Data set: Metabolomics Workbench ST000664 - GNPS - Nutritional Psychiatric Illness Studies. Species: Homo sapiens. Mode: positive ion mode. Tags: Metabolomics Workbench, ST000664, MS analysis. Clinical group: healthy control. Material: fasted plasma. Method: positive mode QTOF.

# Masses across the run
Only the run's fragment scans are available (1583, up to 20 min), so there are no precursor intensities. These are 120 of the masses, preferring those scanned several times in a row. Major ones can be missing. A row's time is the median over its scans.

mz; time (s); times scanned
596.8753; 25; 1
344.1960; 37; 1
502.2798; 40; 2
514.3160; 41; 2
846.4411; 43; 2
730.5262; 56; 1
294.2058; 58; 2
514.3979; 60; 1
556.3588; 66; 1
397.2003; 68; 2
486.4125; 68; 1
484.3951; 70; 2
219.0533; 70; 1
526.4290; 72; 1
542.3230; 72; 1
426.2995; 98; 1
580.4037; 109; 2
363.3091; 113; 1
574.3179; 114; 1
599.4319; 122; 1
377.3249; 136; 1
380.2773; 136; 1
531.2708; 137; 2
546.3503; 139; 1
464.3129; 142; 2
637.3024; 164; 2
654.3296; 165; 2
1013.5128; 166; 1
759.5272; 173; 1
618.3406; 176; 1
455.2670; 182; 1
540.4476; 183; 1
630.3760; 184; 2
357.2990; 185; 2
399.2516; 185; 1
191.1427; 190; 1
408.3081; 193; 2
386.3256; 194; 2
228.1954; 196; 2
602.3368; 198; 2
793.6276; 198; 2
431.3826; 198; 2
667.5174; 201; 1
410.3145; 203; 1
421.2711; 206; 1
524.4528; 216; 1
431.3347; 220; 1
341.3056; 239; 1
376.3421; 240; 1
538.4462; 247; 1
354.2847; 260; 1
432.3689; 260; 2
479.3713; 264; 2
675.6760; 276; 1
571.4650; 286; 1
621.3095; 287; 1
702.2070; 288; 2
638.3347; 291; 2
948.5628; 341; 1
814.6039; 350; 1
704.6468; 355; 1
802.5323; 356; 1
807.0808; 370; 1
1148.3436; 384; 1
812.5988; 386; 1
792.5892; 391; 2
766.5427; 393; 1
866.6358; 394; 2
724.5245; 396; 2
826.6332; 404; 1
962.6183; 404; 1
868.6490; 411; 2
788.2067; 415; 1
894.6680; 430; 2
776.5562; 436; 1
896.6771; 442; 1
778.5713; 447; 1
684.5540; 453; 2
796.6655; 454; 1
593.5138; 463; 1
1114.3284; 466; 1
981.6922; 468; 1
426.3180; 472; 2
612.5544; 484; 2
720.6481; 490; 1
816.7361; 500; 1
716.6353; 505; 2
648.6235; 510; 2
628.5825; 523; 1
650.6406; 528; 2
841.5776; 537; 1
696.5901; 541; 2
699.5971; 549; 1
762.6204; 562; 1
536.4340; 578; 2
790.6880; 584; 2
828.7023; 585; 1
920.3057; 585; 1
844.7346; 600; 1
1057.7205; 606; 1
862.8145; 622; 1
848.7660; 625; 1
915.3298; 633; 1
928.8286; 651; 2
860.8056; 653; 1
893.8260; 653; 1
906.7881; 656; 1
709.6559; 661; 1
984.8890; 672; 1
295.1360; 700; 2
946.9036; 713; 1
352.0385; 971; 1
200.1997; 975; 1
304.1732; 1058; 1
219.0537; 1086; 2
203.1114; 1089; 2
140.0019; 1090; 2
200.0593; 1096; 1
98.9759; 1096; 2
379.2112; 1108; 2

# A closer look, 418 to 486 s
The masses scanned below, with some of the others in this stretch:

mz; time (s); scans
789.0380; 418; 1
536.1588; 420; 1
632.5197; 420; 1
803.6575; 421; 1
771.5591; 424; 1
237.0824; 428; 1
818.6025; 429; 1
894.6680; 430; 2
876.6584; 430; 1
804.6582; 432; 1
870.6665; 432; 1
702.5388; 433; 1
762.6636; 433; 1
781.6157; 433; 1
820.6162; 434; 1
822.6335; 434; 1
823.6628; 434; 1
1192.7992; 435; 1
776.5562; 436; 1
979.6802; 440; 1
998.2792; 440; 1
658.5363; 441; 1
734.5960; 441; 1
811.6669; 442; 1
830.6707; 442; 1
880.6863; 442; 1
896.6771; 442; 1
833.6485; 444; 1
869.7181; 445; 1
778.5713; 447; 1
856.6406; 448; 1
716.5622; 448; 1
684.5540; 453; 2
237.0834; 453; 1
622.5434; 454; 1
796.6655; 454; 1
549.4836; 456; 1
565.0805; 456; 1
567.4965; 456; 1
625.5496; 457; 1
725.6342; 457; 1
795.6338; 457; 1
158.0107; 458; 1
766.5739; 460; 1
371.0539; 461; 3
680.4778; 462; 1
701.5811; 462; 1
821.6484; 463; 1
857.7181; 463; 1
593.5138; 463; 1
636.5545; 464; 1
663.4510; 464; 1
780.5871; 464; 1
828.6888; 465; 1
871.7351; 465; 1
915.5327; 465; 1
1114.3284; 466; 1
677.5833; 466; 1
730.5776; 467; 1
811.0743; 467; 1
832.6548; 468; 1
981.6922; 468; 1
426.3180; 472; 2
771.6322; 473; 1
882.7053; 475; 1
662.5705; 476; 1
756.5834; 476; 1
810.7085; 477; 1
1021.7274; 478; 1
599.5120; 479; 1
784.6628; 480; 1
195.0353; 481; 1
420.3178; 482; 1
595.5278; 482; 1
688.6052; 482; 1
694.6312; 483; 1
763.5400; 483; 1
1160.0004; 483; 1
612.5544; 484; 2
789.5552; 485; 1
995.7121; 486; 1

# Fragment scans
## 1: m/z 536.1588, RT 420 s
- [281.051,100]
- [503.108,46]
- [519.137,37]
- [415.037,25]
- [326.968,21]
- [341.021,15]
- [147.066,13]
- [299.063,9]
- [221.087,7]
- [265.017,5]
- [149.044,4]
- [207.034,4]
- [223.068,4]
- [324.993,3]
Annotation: Likely siloxane background ion.

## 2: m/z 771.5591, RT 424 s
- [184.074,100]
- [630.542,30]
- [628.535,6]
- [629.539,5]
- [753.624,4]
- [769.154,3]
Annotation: Ion formula probably C42H80N2O8P+.
Peak assignments: 184.074: C5H15NO4P+

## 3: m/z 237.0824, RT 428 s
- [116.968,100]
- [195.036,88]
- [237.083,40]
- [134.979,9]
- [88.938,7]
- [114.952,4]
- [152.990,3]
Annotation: Likely inorganic or metal-containing ion.

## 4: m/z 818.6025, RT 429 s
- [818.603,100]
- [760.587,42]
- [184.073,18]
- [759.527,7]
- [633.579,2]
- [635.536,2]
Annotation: Ion formula probably C48H85NO7P+. A better scan would help confirm this.

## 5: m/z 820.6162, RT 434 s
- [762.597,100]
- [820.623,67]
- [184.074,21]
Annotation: Likely the lipid PC O-40:6 (C48H86NO7P, [M+H]+).
Peak assignments: 184.074: C5H15NO4P+ | 762.597: C46H83O6P+• | 820.623: C48H87NO7P+ precursor

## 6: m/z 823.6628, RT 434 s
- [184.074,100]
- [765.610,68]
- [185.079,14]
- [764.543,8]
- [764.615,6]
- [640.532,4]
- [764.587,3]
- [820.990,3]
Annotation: Ion formula probably C46H93N2NaO6P+.
Peak assignments: 765.610: C44H87NaO6P+

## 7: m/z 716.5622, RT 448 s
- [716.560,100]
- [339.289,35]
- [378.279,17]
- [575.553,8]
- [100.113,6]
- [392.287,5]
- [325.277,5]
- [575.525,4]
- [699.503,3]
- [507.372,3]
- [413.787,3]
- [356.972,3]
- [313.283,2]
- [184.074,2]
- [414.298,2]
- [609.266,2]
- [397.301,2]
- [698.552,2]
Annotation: Low-mass fragments fit 100.113 C6H14N+. No formula scored well. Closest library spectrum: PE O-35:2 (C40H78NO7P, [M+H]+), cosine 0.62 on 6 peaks; too weak to name it.

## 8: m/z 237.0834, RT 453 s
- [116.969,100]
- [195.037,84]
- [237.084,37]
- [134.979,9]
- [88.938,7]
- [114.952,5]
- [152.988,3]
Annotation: Likely inorganic or metal-containing ion.

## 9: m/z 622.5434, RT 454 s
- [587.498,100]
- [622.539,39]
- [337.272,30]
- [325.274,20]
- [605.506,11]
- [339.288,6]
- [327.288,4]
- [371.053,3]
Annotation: Ion formula C38H72NO5+; adduct and structure open.

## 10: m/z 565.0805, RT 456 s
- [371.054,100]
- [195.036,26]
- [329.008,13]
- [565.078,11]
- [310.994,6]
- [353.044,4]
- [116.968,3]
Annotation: Candidate ion formulas, none certain: C27H22N2O8PS+, score 0.14. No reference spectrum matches.

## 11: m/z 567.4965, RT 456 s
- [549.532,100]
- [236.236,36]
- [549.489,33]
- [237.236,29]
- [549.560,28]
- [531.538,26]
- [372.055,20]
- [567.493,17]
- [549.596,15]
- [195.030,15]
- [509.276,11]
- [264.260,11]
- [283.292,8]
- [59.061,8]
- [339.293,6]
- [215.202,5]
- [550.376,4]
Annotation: Ion formula probably C35H67O5+. Much of the strong signal is not assigned to this ion.

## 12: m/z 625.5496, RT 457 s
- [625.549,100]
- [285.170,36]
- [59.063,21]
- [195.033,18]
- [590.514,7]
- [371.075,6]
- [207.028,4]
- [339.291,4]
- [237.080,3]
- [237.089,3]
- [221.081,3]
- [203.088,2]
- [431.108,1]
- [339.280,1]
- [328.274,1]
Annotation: Ion formula C37H73N2O5+; adduct and structure open. Another ion of the same compound would help confirm this.

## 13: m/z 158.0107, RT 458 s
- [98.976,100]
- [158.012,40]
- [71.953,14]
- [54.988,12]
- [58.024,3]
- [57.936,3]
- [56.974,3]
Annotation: Likely inorganic or metal-containing ion.

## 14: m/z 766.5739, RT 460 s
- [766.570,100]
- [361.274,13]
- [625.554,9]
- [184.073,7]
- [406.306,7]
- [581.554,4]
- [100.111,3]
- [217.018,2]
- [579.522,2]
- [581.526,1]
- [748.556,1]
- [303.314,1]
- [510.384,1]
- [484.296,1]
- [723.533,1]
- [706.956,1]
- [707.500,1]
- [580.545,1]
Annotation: Ion formula probably C44H81NO7P+. Class: Glycerophospholipids.
Peak assignments: 184.073: C5H15NO4P+ | 361.274: C23H37O3+ | 406.306: C21H45NO4P+ | 580.545: C40H70NO+ | 625.554: C42H73O3+ | 707.500: C41H72O7P+ | 723.533: C42H76O7P+ | 766.570: C44H81NO7P+ precursor

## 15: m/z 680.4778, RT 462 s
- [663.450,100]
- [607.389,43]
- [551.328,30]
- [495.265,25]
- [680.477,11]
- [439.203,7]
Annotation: Likely Tris(2,4-di-tert-butylphenyl)phosphate, CC(C)(C)c1ccc(OP(=O)(Oc2ccc(C(C)(C)C)cc2C(C)(C)C)Oc2ccc(C(C)(C)C)cc2C(C)(C)C)c(C(C)(C)C)c1 or a close isomer (C42H63O4P, [M+NH4]+). Class: Organic phosphoric acids and derivatives.
Peak assignments: 439.203: C26H32O4P+ | 495.265: C30H40O4P+ | 551.328: C34H48O4P+ | 607.389: C38H56O4P+ | 663.450: C42H64O4P+ | 680.477: C42H67NO4P+ precursor
Candidates for C42H63O4P [M+NH4]+, with the chance of each: Tris(2,4-di-tert-butylphenyl)phosphate, CC(C)(C)c1ccc(OP(=O)(Oc2ccc(C(C)(C)C)cc2C(C)(C)C)Oc2ccc(C(C)(C)C)cc2C(C)(C)C)c(C(C)(C)C)c1 0.36 | tris(3,5-ditert-butylphenyl) phosphate, CC(C)(C)c1cc(OP(=O)(Oc2cc(C(C)(C)C)cc(C(C)(C)C)c2)Oc2cc(C(C)(C)C)cc(C(C)(C)C)c2)cc(C(C)(C)C)c1 0.04 | none of these 0.60

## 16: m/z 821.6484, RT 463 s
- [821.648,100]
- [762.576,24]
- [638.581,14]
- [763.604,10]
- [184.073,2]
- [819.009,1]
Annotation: Likely the lipid SM 41:2;O2 (C46H91N2O6P, [M+Na]+).
Peak assignments: 762.576: C43H82NNaO6P+ | 821.648: C46H91N2NaO6P+ precursor

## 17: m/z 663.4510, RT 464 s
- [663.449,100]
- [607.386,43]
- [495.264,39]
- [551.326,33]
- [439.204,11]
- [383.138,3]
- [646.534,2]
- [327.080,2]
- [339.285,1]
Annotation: Elutes with scan 15, and together they fit one molecule, C42H63O4P, as [M+NH4]+ there and [M+H]+ here. Tris(2,4-di-tert-butylphenyl)phosphate, C42H63O4P, [M+H]+, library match (level 2). SMILES CC(C)(C)c1ccc(OP(=O)(Oc2ccc(C(C)(C)C)cc2C(C)(C)C)Oc2ccc(C(C)(C)C)cc2C(C)(C)C)c(C(C)(C)C)c1. (Organic acids and derivatives / Organic phosphoric acids and derivatives).
Peak assignments: 383.138: C22H24O4P+ | 439.204: C26H32O4P+ | 495.264: C30H40O4P+ | 551.326: C34H48O4P+ | 663.449: C42H64O4P+ precursor

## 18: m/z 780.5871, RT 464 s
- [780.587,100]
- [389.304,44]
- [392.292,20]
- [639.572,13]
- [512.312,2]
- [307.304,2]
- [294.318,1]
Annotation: A weak lead: PE O-40:5, C45H82NO7P, [M+H]+.
Peak assignments: 389.304: C25H41O3+ | 392.292: C20H43NO4P+ | 512.312: C27H47NO6P+ | 639.572: C43H75O3+ | 780.587: C45H83NO7P+ precursor

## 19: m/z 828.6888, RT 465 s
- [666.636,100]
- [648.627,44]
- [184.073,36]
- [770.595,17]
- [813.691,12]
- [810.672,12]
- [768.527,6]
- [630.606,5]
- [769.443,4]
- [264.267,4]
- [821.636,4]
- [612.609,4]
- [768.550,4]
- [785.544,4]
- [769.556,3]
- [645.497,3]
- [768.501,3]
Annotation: Losses from the precursor: C6H10O5 to 666.636, C6H12O6 to 648.627. No formula scored well. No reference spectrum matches.

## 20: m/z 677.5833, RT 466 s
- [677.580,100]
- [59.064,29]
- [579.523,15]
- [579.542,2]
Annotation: Ion formula probably C41H77N2O5+. Another ion of the same compound would help confirm this.

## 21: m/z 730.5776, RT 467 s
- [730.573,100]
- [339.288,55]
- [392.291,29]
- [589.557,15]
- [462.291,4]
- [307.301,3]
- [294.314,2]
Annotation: A weak lead: PE O-36:2, C41H80NO7P, [M+H]+.
Peak assignments: 307.301: C21H39O+ | 339.288: C21H39O3+ | 392.291: C20H43NO4P+ | 589.557: C39H73O3+ | 730.573: C41H81NO7P+ precursor

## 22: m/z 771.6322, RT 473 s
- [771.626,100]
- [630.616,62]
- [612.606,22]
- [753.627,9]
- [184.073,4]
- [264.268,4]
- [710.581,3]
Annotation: Losses from the precursor: H2O to 753.627, C2H8NO4P to 630.616. No formula scored well. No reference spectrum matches.

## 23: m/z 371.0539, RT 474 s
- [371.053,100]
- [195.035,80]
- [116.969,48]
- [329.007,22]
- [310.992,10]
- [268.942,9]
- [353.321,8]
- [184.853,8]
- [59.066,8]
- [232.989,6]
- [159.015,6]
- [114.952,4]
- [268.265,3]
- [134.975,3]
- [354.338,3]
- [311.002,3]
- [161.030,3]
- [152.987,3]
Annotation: Likely metal adduct ion.

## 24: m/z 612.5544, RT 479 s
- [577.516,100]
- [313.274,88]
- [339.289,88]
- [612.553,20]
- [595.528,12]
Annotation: The fragments point to diacylglycerol: DG 16:0_18:1, C37H70O5, [M+NH4]+.
Peak assignments: 313.274: C19H37O3+ | 339.289: C21H39O3+ | 577.516: C37H69O4+ | 595.528: C37H71O5+ | 612.553: C37H74NO5+ precursor

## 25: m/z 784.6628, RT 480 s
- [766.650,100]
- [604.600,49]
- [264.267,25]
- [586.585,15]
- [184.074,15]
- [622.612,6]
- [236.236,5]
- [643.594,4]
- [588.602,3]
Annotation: Ion formula C46H90NO8+; adduct and structure open.

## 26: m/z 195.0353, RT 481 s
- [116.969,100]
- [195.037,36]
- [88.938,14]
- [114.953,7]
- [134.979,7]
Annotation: Likely inorganic or metal-containing ion.

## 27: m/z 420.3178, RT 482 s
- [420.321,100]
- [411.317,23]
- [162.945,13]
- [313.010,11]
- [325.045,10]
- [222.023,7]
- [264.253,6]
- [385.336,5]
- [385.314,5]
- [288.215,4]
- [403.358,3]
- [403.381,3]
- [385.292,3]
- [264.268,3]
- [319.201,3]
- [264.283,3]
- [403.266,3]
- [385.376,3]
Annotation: No formula scored well. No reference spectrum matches.

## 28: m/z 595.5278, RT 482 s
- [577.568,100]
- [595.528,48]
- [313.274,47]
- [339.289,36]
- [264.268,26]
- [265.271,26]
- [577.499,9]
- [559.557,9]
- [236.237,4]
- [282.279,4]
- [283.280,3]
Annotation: Comes out with scan 24, and the two masses fit one molecule, C37H70O5, as [M+NH4]+ there and [M+H]+ here. So this ion is probably C37H71O5+.

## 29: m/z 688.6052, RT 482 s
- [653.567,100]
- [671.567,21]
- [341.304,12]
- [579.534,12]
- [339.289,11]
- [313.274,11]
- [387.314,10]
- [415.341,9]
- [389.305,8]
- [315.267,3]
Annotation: Likely formula C40H78O7 ([M+NH4]+, ion C40H82NO7+). Class: Glycerolipids.
Peak assignments: 313.274: C19H37O3+ | 339.289: C21H39O3+ | 341.304: C21H41O3+ | 387.314: C22H43O5+ | 415.341: C24H47O5+ | 579.534: C37H71O4+ | 653.567: C40H77O6+
Candidates for C40H78O7 [M+NH4]+, with the chance of each: CCCCCCCCCCCCCCCCCC(=O)OCC(COC(=O)CCCCCCCCCCCCCCC)OCC(O)CO 0.11 | CCCCCCCCCCCCCCCCCC(=O)OCC(CO)OC(CO)COC(=O)CCCCCCCCCCCCCCC 0.03 | none of these 0.86

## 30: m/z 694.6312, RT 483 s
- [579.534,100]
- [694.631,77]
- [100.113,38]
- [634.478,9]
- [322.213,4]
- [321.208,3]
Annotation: Ion formula probably C43H84NO5+.
Peak assignments: 100.113: C6H14N+ | 579.534: C37H71O4+ | 694.631: C43H84NO5+ precursor

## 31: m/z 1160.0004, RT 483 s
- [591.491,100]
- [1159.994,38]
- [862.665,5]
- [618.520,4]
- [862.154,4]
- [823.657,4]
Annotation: Ion formula probably C70H136NaO10+. Another ion of the same compound would help confirm this. Much of the strong signal is not assigned to this ion.

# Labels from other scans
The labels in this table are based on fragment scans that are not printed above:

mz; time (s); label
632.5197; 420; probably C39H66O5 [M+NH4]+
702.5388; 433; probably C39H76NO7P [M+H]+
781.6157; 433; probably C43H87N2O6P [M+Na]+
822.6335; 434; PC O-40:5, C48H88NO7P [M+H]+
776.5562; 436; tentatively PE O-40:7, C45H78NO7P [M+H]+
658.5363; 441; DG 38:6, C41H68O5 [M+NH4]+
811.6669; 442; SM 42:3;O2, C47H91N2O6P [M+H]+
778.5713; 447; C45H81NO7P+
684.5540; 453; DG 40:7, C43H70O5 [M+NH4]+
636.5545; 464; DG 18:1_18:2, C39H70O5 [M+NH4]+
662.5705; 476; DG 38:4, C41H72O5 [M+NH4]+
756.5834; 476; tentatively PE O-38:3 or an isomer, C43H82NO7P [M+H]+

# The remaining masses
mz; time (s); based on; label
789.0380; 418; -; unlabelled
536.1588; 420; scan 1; probably a siloxane background ion
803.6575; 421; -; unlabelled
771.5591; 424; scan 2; tentatively C42H80N2O8P+
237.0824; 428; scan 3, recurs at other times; probably an inorganic or metal-containing ion (perhaps background, or a peak's tail)
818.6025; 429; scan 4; tentatively C48H85NO7P+
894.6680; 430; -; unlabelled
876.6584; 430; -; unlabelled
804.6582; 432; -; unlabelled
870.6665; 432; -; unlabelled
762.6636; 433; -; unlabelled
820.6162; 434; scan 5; likely PC O-40:6, C48H86NO7P [M+H]+
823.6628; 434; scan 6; tentatively C46H93N2NaO6P+
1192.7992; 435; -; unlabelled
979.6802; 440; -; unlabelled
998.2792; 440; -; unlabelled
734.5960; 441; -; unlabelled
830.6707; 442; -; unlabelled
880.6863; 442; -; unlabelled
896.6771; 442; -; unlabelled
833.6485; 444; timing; probably [M+Na]+ of the molecule that gives 811.6669 (SM 42:3;O2)
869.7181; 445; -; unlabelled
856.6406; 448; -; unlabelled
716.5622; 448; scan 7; unlabelled
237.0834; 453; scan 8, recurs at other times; probably an inorganic or metal-containing ion (perhaps background, or a peak's tail)
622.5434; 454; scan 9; probably C38H72NO5+
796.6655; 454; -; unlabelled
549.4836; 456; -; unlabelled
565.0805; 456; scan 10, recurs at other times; unlabelled (perhaps background, or a peak's tail)
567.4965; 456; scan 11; tentatively C35H67O5+ (the spectrum may be mixed)
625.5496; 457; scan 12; probably C37H73N2O5+
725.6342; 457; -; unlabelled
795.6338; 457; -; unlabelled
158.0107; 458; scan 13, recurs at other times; probably an inorganic or metal-containing ion (perhaps background, or a peak's tail)
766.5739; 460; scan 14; tentatively C44H81NO7P+
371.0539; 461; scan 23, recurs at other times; probably a metal adduct ion (perhaps background, or a peak's tail)
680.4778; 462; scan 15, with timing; probably [M+NH4]+ of the molecule that gives 663.4510 (putatively Tris(2,4-di-tert-butylphenyl)phosphate), usually a lab contaminant
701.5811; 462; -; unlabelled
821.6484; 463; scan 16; likely SM 41:2;O2, C46H91N2O6P [M+Na]+
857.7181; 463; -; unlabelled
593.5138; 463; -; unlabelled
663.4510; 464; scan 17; putatively Tris(2,4-di-tert-butylphenyl)phosphate, C42H63O4P [M+H]+, usually a lab contaminant
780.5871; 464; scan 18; tentatively PE O-40:5, C45H82NO7P [M+H]+
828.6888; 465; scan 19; unlabelled
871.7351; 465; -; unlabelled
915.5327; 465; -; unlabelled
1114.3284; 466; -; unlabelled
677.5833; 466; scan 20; tentatively C41H77N2O5+
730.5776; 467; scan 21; tentatively PE O-36:2, C41H80NO7P [M+H]+
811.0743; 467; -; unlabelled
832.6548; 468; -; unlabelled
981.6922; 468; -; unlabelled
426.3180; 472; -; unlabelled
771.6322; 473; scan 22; unlabelled
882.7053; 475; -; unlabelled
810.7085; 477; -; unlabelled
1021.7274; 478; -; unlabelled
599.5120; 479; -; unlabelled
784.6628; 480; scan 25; probably C46H90NO8+
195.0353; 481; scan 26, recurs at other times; probably an inorganic or metal-containing ion (perhaps background, or a peak's tail)
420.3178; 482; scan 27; unlabelled
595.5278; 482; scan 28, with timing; probably [M+H]+ of the molecule that gives 612.5544 (DG 16:0_18:1)
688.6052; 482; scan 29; probably C40H78O7 [M+NH4]+
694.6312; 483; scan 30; tentatively C43H84NO5+
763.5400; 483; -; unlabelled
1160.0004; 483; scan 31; tentatively C70H136NaO10+ (the spectrum may be mixed)
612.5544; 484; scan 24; DG 16:0_18:1, C37H70O5 [M+NH4]+
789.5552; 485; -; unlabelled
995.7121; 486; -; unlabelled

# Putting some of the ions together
- At 442 s, 2 masses probably come from one molecule, SM 42:3;O2 (C47H91N2O6P): 811.6669 [M+H]+ and 833.6485 [M+Na]+.
- At 464 s, 2 masses probably come from one molecule, putatively Tris(2,4-di-tert-butylphenyl)phosphate (C42H63O4P), usually a lab contaminant: 663.4510 [M+H]+ and 680.4778 [M+NH4]+.
- At 484 s, 2 masses probably come from one molecule, DG 16:0_18:1 (C37H70O5): 612.5544 [M+NH4]+ and 595.5278 [M+H]+.